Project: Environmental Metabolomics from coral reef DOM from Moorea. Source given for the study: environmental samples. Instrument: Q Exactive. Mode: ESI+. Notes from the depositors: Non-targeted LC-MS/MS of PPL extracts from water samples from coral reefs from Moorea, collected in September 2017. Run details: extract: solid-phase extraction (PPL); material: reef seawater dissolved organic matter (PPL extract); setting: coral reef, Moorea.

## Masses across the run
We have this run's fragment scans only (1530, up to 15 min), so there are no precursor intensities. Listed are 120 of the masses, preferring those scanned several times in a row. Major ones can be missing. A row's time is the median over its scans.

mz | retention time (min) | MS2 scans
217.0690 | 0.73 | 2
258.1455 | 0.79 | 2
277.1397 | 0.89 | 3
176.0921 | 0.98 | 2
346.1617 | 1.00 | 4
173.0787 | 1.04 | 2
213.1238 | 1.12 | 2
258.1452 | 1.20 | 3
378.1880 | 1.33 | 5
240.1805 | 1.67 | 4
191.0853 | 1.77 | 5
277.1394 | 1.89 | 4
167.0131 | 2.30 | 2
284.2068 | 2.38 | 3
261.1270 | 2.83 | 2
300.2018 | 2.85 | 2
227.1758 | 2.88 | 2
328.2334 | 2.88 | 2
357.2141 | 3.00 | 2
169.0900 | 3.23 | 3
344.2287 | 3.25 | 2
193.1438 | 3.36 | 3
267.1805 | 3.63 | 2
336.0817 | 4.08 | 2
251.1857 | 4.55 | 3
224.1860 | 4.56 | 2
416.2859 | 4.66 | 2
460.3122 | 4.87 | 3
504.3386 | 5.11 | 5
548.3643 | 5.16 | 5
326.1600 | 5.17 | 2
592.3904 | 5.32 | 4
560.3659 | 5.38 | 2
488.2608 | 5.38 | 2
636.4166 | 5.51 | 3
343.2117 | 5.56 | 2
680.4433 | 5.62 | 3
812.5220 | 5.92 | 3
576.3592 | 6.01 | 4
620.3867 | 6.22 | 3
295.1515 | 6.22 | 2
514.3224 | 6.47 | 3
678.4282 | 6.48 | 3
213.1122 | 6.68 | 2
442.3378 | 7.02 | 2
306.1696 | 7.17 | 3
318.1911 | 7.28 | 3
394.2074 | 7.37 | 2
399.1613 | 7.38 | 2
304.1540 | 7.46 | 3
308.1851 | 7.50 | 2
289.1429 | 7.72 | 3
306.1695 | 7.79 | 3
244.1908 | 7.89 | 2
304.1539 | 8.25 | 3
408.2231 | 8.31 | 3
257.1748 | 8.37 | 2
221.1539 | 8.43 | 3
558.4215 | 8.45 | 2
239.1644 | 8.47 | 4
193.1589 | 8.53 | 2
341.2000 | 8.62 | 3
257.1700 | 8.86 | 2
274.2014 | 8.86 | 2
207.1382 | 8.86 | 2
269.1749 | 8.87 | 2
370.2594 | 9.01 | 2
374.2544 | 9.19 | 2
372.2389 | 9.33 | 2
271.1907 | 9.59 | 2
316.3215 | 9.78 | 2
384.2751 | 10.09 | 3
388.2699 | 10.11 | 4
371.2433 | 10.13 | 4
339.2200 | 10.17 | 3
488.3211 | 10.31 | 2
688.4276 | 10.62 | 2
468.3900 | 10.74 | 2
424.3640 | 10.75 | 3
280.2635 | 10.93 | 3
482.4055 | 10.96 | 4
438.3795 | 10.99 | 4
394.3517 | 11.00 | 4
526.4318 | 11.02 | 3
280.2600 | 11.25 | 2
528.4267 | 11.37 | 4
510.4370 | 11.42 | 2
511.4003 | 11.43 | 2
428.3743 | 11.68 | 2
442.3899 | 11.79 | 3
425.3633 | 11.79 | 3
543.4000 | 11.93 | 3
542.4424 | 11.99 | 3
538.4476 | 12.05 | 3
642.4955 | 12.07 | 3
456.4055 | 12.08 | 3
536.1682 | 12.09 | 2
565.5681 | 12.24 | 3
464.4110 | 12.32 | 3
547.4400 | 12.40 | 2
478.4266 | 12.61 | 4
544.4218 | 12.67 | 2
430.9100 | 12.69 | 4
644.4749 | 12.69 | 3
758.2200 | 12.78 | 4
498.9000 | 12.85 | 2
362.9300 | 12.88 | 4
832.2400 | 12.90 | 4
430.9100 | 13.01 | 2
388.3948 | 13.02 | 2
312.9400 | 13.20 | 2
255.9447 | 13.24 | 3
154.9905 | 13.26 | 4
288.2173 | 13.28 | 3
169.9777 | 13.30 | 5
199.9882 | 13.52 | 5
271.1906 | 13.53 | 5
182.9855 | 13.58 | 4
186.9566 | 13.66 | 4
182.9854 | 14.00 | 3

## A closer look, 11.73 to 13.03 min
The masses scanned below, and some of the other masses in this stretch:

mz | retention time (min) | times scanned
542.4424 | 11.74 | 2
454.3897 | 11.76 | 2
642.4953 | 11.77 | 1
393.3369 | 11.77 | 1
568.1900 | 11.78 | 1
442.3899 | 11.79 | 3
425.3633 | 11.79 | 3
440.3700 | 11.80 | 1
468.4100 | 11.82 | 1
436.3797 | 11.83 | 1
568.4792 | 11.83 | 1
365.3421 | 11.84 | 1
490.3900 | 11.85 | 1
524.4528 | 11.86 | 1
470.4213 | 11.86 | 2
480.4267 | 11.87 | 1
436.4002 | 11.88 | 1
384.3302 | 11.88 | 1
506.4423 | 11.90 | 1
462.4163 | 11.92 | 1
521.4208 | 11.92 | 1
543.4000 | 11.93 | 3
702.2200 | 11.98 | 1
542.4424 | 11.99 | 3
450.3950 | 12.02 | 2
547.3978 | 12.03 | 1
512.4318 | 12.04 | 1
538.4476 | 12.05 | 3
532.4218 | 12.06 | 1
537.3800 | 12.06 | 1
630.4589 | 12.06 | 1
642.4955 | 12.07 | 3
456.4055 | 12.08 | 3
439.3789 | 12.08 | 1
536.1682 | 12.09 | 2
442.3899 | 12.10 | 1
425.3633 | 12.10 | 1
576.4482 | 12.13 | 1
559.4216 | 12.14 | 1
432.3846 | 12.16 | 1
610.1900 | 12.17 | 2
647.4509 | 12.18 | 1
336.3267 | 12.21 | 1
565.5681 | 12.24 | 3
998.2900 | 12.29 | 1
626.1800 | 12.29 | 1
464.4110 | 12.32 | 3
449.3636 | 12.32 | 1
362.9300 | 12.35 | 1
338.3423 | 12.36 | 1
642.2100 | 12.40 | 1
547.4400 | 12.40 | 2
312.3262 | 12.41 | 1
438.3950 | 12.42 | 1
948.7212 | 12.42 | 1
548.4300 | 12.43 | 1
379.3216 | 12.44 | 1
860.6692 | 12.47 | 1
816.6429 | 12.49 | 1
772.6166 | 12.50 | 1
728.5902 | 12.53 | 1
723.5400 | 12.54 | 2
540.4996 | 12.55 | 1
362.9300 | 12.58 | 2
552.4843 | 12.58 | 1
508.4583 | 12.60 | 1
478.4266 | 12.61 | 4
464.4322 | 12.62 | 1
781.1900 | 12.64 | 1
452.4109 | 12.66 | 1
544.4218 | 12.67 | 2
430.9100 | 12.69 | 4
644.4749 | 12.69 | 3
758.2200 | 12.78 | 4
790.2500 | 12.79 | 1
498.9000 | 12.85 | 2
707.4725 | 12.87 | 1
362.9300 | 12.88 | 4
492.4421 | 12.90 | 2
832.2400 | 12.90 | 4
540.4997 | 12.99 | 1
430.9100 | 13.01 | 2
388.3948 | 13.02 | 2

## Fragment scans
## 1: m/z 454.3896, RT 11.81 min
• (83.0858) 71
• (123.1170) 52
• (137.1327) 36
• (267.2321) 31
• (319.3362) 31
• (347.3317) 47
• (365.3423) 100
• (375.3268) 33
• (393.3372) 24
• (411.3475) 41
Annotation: Composition C27H52NO4+; not identified further.
Peaks: m/z 411.3475 C25H47O4+ (C2H5N lost) | m/z 393.3372 C25H45O3+ (C2H7NO lost) | m/z 375.3268 C25H43O2+ | m/z 365.3423 C24H45O2+ (C3H7NO2 lost) | m/z 347.3317 C24H43O+ | m/z 319.3362 C23H43+ | m/z 267.2321 C17H31O2+ | m/z 137.1327 C10H17+ | m/z 123.1170 C9H15+ | m/z 83.0858 C6H11+

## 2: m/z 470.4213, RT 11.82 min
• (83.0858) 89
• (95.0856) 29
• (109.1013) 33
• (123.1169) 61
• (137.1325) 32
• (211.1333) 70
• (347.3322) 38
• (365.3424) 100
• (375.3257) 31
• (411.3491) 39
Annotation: Composition C28H56NO4+; not identified further. Class: Fatty Acyls.
Peaks: m/z 375.3257 C25H43O2+ | m/z 365.3424 C24H45O2+ | m/z 211.1333 C12H19O3+ | m/z 137.1325 C10H17+ | m/z 123.1169 C9H15+ | m/z 109.1013 C8H13+ | m/z 95.0856 C7H11+ | m/z 83.0858 C6H11+

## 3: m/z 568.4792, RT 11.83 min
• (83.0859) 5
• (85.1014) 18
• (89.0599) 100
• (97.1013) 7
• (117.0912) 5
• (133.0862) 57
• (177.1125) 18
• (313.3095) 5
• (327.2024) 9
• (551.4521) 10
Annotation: Tentatively CCCCCCCCCCCCCCCCOCCOCCOCCOCCOCCOCCOCCO or a related isomer (C30H62O8, [M+NH4]+). Class: Organooxygen compounds.
Peaks: m/z 551.4521 C30H63O8+ (NH3 lost) | m/z 327.2024 C14H31O8+ | m/z 117.0912 C6H13O2+ | m/z 97.1013 C7H13+ | m/z 85.1014 C6H13+ | m/z 83.0859 C6H11+

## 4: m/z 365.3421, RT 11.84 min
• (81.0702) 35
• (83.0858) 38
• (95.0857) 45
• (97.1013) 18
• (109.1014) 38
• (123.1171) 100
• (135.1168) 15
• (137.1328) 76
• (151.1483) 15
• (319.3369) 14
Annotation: Composition C24H45O2+; not identified further.
Peaks: m/z 319.3369 C23H43+ (CH2O2 lost) | m/z 151.1483 C11H19+ | m/z 137.1328 C10H17+ | m/z 135.1168 C10H15+ | m/z 123.1171 C9H15+ | m/z 109.1014 C8H13+ | m/z 97.1013 C7H13+ | m/z 95.0857 C7H11+ | m/z 83.0858 C6H11+ | m/z 81.0702 C6H9+

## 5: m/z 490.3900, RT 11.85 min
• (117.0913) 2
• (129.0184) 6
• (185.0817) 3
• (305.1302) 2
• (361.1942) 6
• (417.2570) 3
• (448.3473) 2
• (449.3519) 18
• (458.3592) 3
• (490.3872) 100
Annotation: Best ion formula, uncertain: C30H52NO4+.
Peaks: m/z 490.3872 C30H52NO4+ precursor | m/z 449.3519 C27H47NO4+• | m/z 185.0817 C9H13O4+ | m/z 129.0184 C5H5O4+ | m/z 117.0913 C6H13O2+
Structure candidates for C30H48O4 [M+NH4]+, most likely first: Hederagenin, CC1(C)CCC2(C(=O)O)CCC3(C)C(=CCC4C5(C)CCC(O)C(C)(CO)C5CCC43C)C2C1 0.06 | Maslinic acid, CC1(C)CCC2(C(=O)O)CCC3(C)C(=CCC4C5(C)CC(O)C(O)C(C)(C)C5CCC43C)C2C1 0.04 | none of these 0.90

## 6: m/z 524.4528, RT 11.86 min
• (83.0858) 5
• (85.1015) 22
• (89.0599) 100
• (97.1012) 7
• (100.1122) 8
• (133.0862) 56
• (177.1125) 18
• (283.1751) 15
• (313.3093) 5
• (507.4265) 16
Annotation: Tentatively CCCCCCCCCCCCCCCCOCCOCCOCCOCCOCCOCCO or a related isomer (C28H58O7, [M+NH4]+). Class: Organooxygen compounds.
Peaks: m/z 507.4265 C28H59O7+ (NH3 lost) | m/z 283.1751 C12H27O7+ | m/z 97.1012 C7H13+ | m/z 85.1015 C6H13+ | m/z 83.0858 C6H11+

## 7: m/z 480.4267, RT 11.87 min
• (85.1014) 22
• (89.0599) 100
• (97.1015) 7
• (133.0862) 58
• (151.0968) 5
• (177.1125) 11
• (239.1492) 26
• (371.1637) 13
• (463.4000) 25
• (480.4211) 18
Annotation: Tentatively 2-[2-[2-[2-(2-hexadecoxyethoxy)ethoxy]ethoxy]ethoxy]ethanol, CCCCCCCCCCCCCCCCOCCOCCOCCOCCOCCO or a related isomer (C26H54O6, [M+NH4]+). Class: Organooxygen compounds.
Peaks: m/z 480.4211 C26H58NO6+ precursor | m/z 463.4000 C26H55O6+ (NH3 lost) | m/z 239.1492 C10H23O6+ | m/z 151.0968 C6H15O4+ | m/z 97.1015 C7H13+ | m/z 85.1014 C6H13+

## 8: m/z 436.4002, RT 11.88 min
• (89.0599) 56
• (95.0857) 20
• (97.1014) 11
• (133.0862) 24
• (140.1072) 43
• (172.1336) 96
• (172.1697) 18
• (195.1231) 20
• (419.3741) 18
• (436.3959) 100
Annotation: Losses from the precursor: NH3 to 419.3741. Fragments with one fitting formula: 172.1697 C10H22NO+, 172.1336 C9H18NO2+, 140.1072 C8H14NO+, 133.0862 C6H13O3+, 97.1014 C7H13+, 95.0857 C7H11+, 89.0599 C4H9O2+. Often a marker: 133.0862 (polyethylene glycol unit), 89.0599 (polyethylene glycol unit); isomers are possible. No confident formula. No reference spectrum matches.

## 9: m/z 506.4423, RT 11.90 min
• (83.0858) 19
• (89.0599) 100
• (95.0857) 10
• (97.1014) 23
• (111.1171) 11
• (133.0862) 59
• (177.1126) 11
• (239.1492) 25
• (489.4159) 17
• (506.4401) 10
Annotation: Likely formula C28H56O6 ([M+NH4]+, ion C28H60NO6+). Class: Organooxygen compounds.
Peaks: m/z 506.4401 C28H60NO6+ precursor | m/z 489.4159 C28H57O6+ (NH3 lost) | m/z 239.1492 C10H23O6+ | m/z 111.1171 C8H15+ | m/z 97.1014 C7H13+ | m/z 95.0857 C7H11+ | m/z 83.0858 C6H11+
Structure candidates for C28H56O6 [M+NH4]+, most likely first: CCCCCCCCC=CCCCCCCCCOCCOCCOCCOCCOCCO 0.49 | none of these 0.51

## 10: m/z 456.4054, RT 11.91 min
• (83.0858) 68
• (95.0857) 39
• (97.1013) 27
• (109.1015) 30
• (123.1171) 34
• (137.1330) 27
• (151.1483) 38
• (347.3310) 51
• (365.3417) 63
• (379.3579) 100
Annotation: Composition C27H54NO4+; not identified further.
Peaks: m/z 379.3579 C25H47O2+ (C2H7NO2 lost) | m/z 365.3417 C24H45O2+ (C3H9NO2 lost) | m/z 347.3310 C24H43O+ | m/z 151.1483 C11H19+ | m/z 137.1330 C10H17+ | m/z 123.1171 C9H15+ | m/z 109.1015 C8H13+ | m/z 97.1013 C7H13+ | m/z 95.0857 C7H11+ | m/z 83.0858 C6H11+

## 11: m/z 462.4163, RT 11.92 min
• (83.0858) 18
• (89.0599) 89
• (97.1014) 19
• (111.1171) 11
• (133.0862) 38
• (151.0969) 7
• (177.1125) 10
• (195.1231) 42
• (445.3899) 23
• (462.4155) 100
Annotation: Tentatively 2-[2-[2-(2-octadec-9-enoxyethoxy)ethoxy]ethoxy]ethanol, CCCCCCCCC=CCCCCCCCCOCCOCCOCCOCCO or a related isomer (C26H52O5, [M+NH4]+). Class: Organooxygen compounds.
Peaks: m/z 462.4155 C26H56NO5+ precursor | m/z 445.3899 C26H53O5+ (NH3 lost) | m/z 195.1231 C8H19O5+ | m/z 151.0969 C6H15O4+ | m/z 111.1171 C8H15+ | m/z 97.1014 C7H13+ | m/z 83.0858 C6H11+

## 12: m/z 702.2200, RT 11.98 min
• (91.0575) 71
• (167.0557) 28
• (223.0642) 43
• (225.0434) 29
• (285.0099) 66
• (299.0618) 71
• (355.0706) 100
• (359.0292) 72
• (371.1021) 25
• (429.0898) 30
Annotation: Likely siloxane background ion.

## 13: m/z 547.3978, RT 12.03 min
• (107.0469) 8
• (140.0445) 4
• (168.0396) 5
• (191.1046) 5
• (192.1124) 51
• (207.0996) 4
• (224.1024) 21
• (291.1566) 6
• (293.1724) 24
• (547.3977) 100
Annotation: Likely formula C31H56O6 ([M+Na]+, ion C31H56NaO6+).
Peaks: m/z 547.3977 C31H56NaO6+ precursor | m/z 293.1724 C15H26NaO4+ | m/z 291.1566 C15H24NaO4+ | m/z 207.0996 C10H16NaO3+ | m/z 191.1046 C10H16NaO2+ | m/z 107.0469 C5H8NaO+

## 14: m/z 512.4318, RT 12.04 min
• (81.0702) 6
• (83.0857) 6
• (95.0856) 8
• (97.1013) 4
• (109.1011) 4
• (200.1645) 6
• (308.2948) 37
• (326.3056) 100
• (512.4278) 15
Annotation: Best ion formula, uncertain: C30H58NO5+. A better scan would help confirm this.
Peaks: m/z 512.4278 C30H58NO5+ precursor | m/z 326.3056 C20H40NO2+ | m/z 308.2948 C20H38NO+ | m/z 200.1645 C11H22NO2+ | m/z 109.1011 C8H13+ | m/z 97.1013 C7H13+ | m/z 95.0856 C7H11+ | m/z 83.0857 C6H11+ | m/z 81.0702 C6H9+

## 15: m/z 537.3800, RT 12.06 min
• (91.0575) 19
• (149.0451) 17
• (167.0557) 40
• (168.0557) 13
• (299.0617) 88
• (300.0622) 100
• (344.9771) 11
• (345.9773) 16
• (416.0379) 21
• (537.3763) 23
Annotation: Likely siloxane background ion.

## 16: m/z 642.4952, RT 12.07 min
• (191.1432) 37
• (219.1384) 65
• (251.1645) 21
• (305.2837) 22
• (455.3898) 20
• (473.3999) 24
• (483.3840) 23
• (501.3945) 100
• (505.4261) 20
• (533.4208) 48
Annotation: Likely formula C36H64O8 ([M+NH4]+, ion C36H68NO8+).
Peaks: m/z 533.4208 C33H57O5+ | m/z 505.4261 C32H57O4+ | m/z 305.2837 C21H37O+ | m/z 251.1645 C15H23O3+ | m/z 219.1384 C14H19O2+ | m/z 191.1432 C13H19O+

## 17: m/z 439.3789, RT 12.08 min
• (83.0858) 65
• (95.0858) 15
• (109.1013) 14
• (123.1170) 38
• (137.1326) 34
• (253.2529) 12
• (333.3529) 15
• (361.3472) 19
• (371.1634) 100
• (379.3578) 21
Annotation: Best ion formula, uncertain: C27H51O4+.
Peaks: m/z 379.3578 C25H47O2+ (C2H4O2 lost) | m/z 361.3472 C25H45O+ (C2H6O3 lost) | m/z 333.3529 C24H45+ | m/z 253.2529 C17H33O+ | m/z 137.1326 C10H17+ | m/z 123.1170 C9H15+ | m/z 109.1013 C8H13+ | m/z 95.0858 C7H11+ | m/z 83.0858 C6H11+

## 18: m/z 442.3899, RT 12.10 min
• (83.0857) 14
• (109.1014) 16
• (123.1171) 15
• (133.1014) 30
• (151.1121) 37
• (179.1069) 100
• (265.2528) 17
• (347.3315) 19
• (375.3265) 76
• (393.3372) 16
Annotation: Composition C26H52NO4+; not identified further.
Peaks: m/z 393.3372 C25H45O3+ | m/z 375.3265 C25H43O2+ | m/z 347.3315 C24H43O+ | m/z 265.2528 C18H33O+ | m/z 179.1069 C11H15O2+ | m/z 151.1121 C10H15O+ | m/z 133.1014 C10H13+ | m/z 123.1171 C9H15+ | m/z 109.1014 C8H13+ | m/z 83.0857 C6H11+

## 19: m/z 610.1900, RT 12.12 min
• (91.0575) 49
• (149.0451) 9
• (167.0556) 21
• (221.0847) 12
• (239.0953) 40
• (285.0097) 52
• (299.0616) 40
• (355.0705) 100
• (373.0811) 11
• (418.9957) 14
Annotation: Likely siloxane background ion.

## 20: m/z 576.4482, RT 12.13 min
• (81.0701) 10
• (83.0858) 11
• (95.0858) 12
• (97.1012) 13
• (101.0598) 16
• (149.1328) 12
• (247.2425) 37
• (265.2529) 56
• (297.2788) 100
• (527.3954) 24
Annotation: Likely formula C31H58O8 ([M+NH4]+, ion C31H62NO8+).
Peaks: m/z 527.3954 C30H55O7+ | m/z 297.2788 C19H37O2+ | m/z 265.2529 C18H33O+ | m/z 247.2425 C18H31+ | m/z 149.1328 C11H17+ | m/z 101.0598 C5H9O2+ | m/z 97.1012 C7H13+ | m/z 95.0858 C7H11+ | m/z 83.0858 C6H11+ | m/z 81.0701 C6H9+

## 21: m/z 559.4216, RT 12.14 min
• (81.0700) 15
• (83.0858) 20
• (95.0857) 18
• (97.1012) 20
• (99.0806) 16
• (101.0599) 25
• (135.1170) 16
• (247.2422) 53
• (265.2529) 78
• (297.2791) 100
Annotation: Comes out with scan 20, and the two masses fit one molecule, C31H58O8, as [M+NH4]+ there and [M+H]+ here. So this ion is probably C31H59O8+.
Peaks: m/z 297.2791 C19H37O2+ | m/z 265.2529 C18H33O+ | m/z 247.2422 C18H31+ | m/z 135.1170 C10H15+ | m/z 101.0599 C5H9O2+ | m/z 99.0806 C6H11O+ | m/z 97.1012 C7H13+ | m/z 95.0857 C7H11+ | m/z 83.0858 C6H11+ | m/z 81.0700 C6H9+

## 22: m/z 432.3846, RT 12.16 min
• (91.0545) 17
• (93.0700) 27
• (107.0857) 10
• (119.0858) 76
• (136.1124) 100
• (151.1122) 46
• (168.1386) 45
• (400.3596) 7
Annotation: Likely formula C28H49NO2 ([M+H]+, ion C28H50NO2+).
Peaks: m/z 168.1386 C10H18NO+ | m/z 151.1122 C10H15O+ | m/z 136.1124 C9H14N+ | m/z 119.0858 C9H11+ | m/z 107.0857 C8H11+ | m/z 93.0700 C7H9+ | m/z 91.0545 C7H7+

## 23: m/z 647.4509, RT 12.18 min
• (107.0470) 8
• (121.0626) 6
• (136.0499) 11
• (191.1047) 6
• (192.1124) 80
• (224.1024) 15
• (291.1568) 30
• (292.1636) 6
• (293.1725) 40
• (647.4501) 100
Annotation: Likely formula C36H64O8 ([M+Na]+, ion C36H64NaO8+). Another ion of the same compound would help confirm this.
Peaks: m/z 647.4501 C36H64NaO8+ precursor | m/z 293.1725 C15H26NaO4+ | m/z 291.1568 C15H24NaO4+ | m/z 191.1047 C10H16NaO2+ | m/z 121.0626 C6H10NaO+ | m/z 107.0470 C5H8NaO+

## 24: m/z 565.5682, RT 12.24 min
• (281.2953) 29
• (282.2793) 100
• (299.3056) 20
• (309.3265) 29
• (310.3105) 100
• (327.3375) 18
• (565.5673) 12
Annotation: [M+H]+ of C36H72N2O2; probably N-[2-(hexadecanoylamino)ethyl]octadecanamide, CCCCCCCCCCCCCCCCCC(=O)NCCNC(=O)CCCCCCCCCCCCCCC or a near isomer. Class: Fatty Acyls.
Peaks: m/z 565.5673 C36H73N2O2+ precursor | m/z 327.3375 C20H43N2O+ | m/z 310.3105 C20H40NO+ | m/z 309.3265 C20H41N2+ | m/z 299.3056 C18H39N2O+ | m/z 282.2793 C18H36NO+ | m/z 281.2953 C18H37N2+

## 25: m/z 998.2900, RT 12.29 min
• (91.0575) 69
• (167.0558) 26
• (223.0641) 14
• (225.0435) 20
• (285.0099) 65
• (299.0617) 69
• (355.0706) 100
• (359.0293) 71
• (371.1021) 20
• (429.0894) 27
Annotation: Likely siloxane background ion.

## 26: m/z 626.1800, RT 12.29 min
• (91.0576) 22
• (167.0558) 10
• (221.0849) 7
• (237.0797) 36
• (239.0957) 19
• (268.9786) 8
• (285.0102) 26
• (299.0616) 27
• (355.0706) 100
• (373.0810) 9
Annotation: Likely siloxane background ion.

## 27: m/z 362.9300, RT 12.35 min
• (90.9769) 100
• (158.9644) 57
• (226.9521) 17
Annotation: Likely salt cluster ion.

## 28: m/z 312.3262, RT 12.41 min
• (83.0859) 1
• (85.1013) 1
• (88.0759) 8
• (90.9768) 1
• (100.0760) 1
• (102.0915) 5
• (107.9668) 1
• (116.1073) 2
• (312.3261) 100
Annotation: Likely formula C20H41NO ([M+H]+, ion C20H42NO+).
Peaks: m/z 312.3261 C20H42NO+ precursor | m/z 116.1073 C6H14NO+ | m/z 102.0915 C5H12NO+ | m/z 100.0760 C5H10NO+ | m/z 88.0759 C4H10NO+ | m/z 85.1013 C6H13+ | m/z 83.0859 C6H11+
Structure candidates for C20H41NO [M+H]+, most likely first: Icosanamide, CCCCCCCCCCCCCCCCCCCC(N)=O 0.22 | N-octadecylacetamide, CCCCCCCCCCCCCCCCCCNC(C)=O 0.04 | none of these 0.74

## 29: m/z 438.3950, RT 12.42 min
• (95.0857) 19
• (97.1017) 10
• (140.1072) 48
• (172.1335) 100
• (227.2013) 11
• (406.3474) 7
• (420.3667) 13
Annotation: Likely formula C27H51NO3 ([M+H]+, ion C27H52NO3+).
Peaks: m/z 227.2013 C14H27O2+ | m/z 172.1335 C9H18NO2+ | m/z 140.1072 C8H14NO+ | m/z 97.1017 C7H13+ | m/z 95.0857 C7H11+

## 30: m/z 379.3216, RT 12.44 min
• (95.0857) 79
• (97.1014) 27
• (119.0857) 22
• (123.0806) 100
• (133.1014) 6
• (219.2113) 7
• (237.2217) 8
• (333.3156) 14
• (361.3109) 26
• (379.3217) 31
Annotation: Composition C24H43O3+; not identified further.
Peaks: m/z 379.3217 C24H43O3+ precursor | m/z 361.3109 C24H41O2+ (H2O lost) | m/z 333.3156 C23H41O+ (CH2O2 lost) | m/z 237.2217 C16H29O+ | m/z 219.2113 C16H27+ | m/z 133.1014 C10H13+ | m/z 123.0806 C8H11O+ | m/z 119.0857 C9H11+ | m/z 97.1014 C7H13+ | m/z 95.0857 C7H11+

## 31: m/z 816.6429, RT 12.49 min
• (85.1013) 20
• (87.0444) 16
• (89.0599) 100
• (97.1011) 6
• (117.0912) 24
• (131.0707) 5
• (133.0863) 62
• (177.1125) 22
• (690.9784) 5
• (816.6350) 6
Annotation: Likely formula C42H86O13 ([M+NH4]+, ion C42H90NO13+). Class: Organooxygen compounds.
Peaks: m/z 816.6350 C42H90NO13+ precursor | m/z 177.1125 C8H17O4+ | m/z 133.0863 C6H13O3+ | m/z 131.0707 C6H11O3+ | m/z 117.0912 C6H13O2+ | m/z 97.1011 C7H13+ | m/z 89.0599 C4H9O2+ | m/z 87.0444 C4H7O2+ | m/z 85.1013 C6H13+

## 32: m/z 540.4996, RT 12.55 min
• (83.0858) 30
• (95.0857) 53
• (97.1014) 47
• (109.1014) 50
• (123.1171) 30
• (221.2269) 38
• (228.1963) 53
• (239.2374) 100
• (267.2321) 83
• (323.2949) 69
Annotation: Composition C33H66NO4+; not identified further.
Peaks: m/z 323.2949 C21H39O2+ | m/z 267.2321 C17H31O2+ | m/z 239.2374 C16H31O+ | m/z 228.1963 C13H26NO2+ | m/z 221.2269 C16H29+ | m/z 123.1171 C9H15+ | m/z 109.1014 C8H13+ | m/z 97.1014 C7H13+ | m/z 95.0857 C7H11+ | m/z 83.0858 C6H11+

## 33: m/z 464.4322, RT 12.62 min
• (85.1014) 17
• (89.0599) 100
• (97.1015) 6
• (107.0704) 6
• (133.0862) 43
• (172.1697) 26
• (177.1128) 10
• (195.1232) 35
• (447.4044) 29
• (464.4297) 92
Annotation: Composition C26H58NO5+; not identified further. Class: Organooxygen compounds.
Peaks: m/z 464.4297 C26H58NO5+ precursor | m/z 447.4044 C26H55O5+ (NH3 lost) | m/z 195.1232 C8H19O5+ | m/z 172.1697 C10H22NO+ | m/z 107.0704 C4H11O3+ | m/z 97.1015 C7H13+ | m/z 85.1014 C6H13+

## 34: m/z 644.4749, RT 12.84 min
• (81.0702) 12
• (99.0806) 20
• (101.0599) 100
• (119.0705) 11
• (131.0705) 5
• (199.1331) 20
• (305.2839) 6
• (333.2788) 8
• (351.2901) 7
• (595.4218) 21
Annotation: Likely formula C35H62O9 ([M+NH4]+, ion C35H66NO9+).
Peaks: m/z 595.4218 C34H59O8+ | m/z 351.2901 C22H39O3+ | m/z 333.2788 C22H37O2+ | m/z 305.2839 C21H37O+ | m/z 199.1331 C11H19O3+ | m/z 131.0705 C6H11O3+ | m/z 119.0705 C5H11O3+ | m/z 101.0599 C5H9O2+ | m/z 99.0806 C6H11O+ | m/z 81.0702 C6H9+

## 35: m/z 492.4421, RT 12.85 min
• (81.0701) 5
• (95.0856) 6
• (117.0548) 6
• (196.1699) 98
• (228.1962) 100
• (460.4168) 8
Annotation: Composition C31H58NO3+; not identified further.
Peaks: m/z 460.4168 C30H54NO2+ (CH4O lost) | m/z 228.1962 C13H26NO2+ | m/z 196.1699 C12H22NO+ | m/z 117.0548 C5H9O3+ | m/z 95.0856 C7H11+ | m/z 81.0701 C6H9+

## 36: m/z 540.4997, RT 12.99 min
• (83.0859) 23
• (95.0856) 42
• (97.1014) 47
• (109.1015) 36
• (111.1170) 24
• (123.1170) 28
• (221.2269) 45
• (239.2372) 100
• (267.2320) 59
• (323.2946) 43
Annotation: Composition C33H66NO4+; not identified further.
Peaks: m/z 323.2946 C21H39O2+ | m/z 267.2320 C17H31O2+ | m/z 239.2372 C16H31O+ | m/z 221.2269 C16H29+ | m/z 123.1170 C9H15+ | m/z 111.1170 C8H15+ | m/z 109.1015 C8H13+ | m/z 97.1014 C7H13+ | m/z 95.0856 C7H11+ | m/z 83.0859 C6H11+

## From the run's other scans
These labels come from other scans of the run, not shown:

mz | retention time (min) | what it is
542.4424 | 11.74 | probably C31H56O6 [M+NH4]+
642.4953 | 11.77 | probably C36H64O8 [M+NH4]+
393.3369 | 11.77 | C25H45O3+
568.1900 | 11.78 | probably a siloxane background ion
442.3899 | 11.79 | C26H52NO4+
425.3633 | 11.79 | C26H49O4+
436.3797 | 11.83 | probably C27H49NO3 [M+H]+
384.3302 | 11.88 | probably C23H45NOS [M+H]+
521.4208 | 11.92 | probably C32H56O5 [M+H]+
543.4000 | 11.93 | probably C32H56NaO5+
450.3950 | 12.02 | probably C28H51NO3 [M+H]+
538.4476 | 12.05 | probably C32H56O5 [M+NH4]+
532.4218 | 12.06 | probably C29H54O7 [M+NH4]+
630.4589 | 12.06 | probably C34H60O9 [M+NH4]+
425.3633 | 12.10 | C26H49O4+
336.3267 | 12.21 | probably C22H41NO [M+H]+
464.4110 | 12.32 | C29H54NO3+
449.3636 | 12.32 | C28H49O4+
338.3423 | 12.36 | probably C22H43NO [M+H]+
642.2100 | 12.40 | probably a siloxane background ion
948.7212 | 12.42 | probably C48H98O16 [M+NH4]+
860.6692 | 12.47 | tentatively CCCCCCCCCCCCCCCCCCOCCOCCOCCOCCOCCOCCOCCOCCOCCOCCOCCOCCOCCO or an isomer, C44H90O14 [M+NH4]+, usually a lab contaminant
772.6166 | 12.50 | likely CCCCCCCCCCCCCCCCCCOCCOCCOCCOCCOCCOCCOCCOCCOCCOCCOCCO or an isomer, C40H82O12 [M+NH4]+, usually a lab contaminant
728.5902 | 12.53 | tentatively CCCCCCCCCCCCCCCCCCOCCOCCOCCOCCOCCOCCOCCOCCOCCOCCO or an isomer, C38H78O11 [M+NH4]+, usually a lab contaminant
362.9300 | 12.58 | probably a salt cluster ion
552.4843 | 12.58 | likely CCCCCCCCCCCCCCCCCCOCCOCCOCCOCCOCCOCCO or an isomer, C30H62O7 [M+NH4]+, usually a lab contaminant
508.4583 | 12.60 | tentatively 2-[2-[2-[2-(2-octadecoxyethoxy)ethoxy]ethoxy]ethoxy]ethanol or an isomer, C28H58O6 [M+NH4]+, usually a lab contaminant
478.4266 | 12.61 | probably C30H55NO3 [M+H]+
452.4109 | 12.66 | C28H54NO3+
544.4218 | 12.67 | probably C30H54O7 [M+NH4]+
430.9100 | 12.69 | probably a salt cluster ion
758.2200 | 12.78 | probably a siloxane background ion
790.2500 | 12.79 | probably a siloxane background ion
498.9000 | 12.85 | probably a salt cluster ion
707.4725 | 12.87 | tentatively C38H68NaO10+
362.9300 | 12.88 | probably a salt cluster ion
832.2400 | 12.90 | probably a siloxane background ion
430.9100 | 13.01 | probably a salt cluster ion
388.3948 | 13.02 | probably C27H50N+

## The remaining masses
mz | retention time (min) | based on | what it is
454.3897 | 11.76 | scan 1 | C27H52NO4+
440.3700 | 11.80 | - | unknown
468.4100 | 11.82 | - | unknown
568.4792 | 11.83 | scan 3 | tentatively CCCCCCCCCCCCCCCCOCCOCCOCCOCCOCCOCCOCCO or an isomer, C30H62O8 [M+NH4]+, usually a lab contaminant
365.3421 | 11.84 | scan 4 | C24H45O2+
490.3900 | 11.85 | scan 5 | tentatively C30H52NO4+
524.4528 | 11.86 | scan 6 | tentatively CCCCCCCCCCCCCCCCOCCOCCOCCOCCOCCOCCO or an isomer, C28H58O7 [M+NH4]+, usually a lab contaminant
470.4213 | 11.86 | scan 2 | C28H56NO4+
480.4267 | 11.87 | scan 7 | tentatively 2-[2-[2-[2-(2-hexadecoxyethoxy)ethoxy]ethoxy]ethoxy]ethanol or an isomer, C26H54O6 [M+NH4]+, usually a lab contaminant
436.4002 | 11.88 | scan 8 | unknown
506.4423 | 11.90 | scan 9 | probably C28H56O6 [M+NH4]+
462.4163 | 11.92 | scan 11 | tentatively 2-[2-[2-(2-octadec-9-enoxyethoxy)ethoxy]ethoxy]ethanol or an isomer, C26H52O5 [M+NH4]+, usually a lab contaminant
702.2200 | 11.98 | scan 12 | probably a siloxane background ion
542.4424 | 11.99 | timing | probably [M+NH4]+ of the molecule that gives 547.3978 (C31H56O6)
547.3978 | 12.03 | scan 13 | probably C31H56O6 [M+Na]+
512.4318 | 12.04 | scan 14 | tentatively C30H58NO5+
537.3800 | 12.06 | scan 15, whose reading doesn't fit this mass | unknown
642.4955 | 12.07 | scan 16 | probably C36H64O8 [M+NH4]+
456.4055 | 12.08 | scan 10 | C27H54NO4+
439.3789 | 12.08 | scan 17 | tentatively C27H51O4+
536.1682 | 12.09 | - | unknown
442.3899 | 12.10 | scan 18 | C26H52NO4+
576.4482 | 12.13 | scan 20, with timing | probably [M+NH4]+ of the molecule that gives 559.4216 (C31H58O8)
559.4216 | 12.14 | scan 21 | probably C31H58O8 [M+H]+
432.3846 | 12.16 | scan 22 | probably C28H49NO2 [M+H]+
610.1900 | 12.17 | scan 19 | probably a siloxane background ion
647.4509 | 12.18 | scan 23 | probably C36H64O8 [M+Na]+
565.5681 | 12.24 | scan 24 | likely N-[2-(hexadecanoylamino)ethyl]octadecanamide or an isomer, C36H72N2O2 [M+H]+, usually a lab contaminant
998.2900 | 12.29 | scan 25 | probably a siloxane background ion
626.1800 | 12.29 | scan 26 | probably a siloxane background ion
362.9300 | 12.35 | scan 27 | probably a salt cluster ion
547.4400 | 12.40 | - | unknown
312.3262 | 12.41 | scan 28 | probably C20H41NO [M+H]+
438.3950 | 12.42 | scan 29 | probably C27H51NO3 [M+H]+
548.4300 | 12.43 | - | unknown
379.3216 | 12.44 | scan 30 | C24H43O3+
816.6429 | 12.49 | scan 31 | probably C42H86O13 [M+NH4]+
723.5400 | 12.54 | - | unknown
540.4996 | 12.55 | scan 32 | C33H66NO4+
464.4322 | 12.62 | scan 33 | C26H58NO5+
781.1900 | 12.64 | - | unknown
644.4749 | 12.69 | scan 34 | probably C35H62O9 [M+NH4]+
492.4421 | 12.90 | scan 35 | C31H58NO3+
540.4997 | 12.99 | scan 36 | C33H66NO4+

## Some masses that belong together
- At 12.03 min, 2 masses probably come from one molecule, C31H56O6: 547.3978 [M+Na]+ and 542.4424 [M+NH4]+.
- At 12.14 min, 2 masses probably come from one molecule, C31H58O8: 559.4216 [M+H]+ and 576.4482 [M+NH4]+.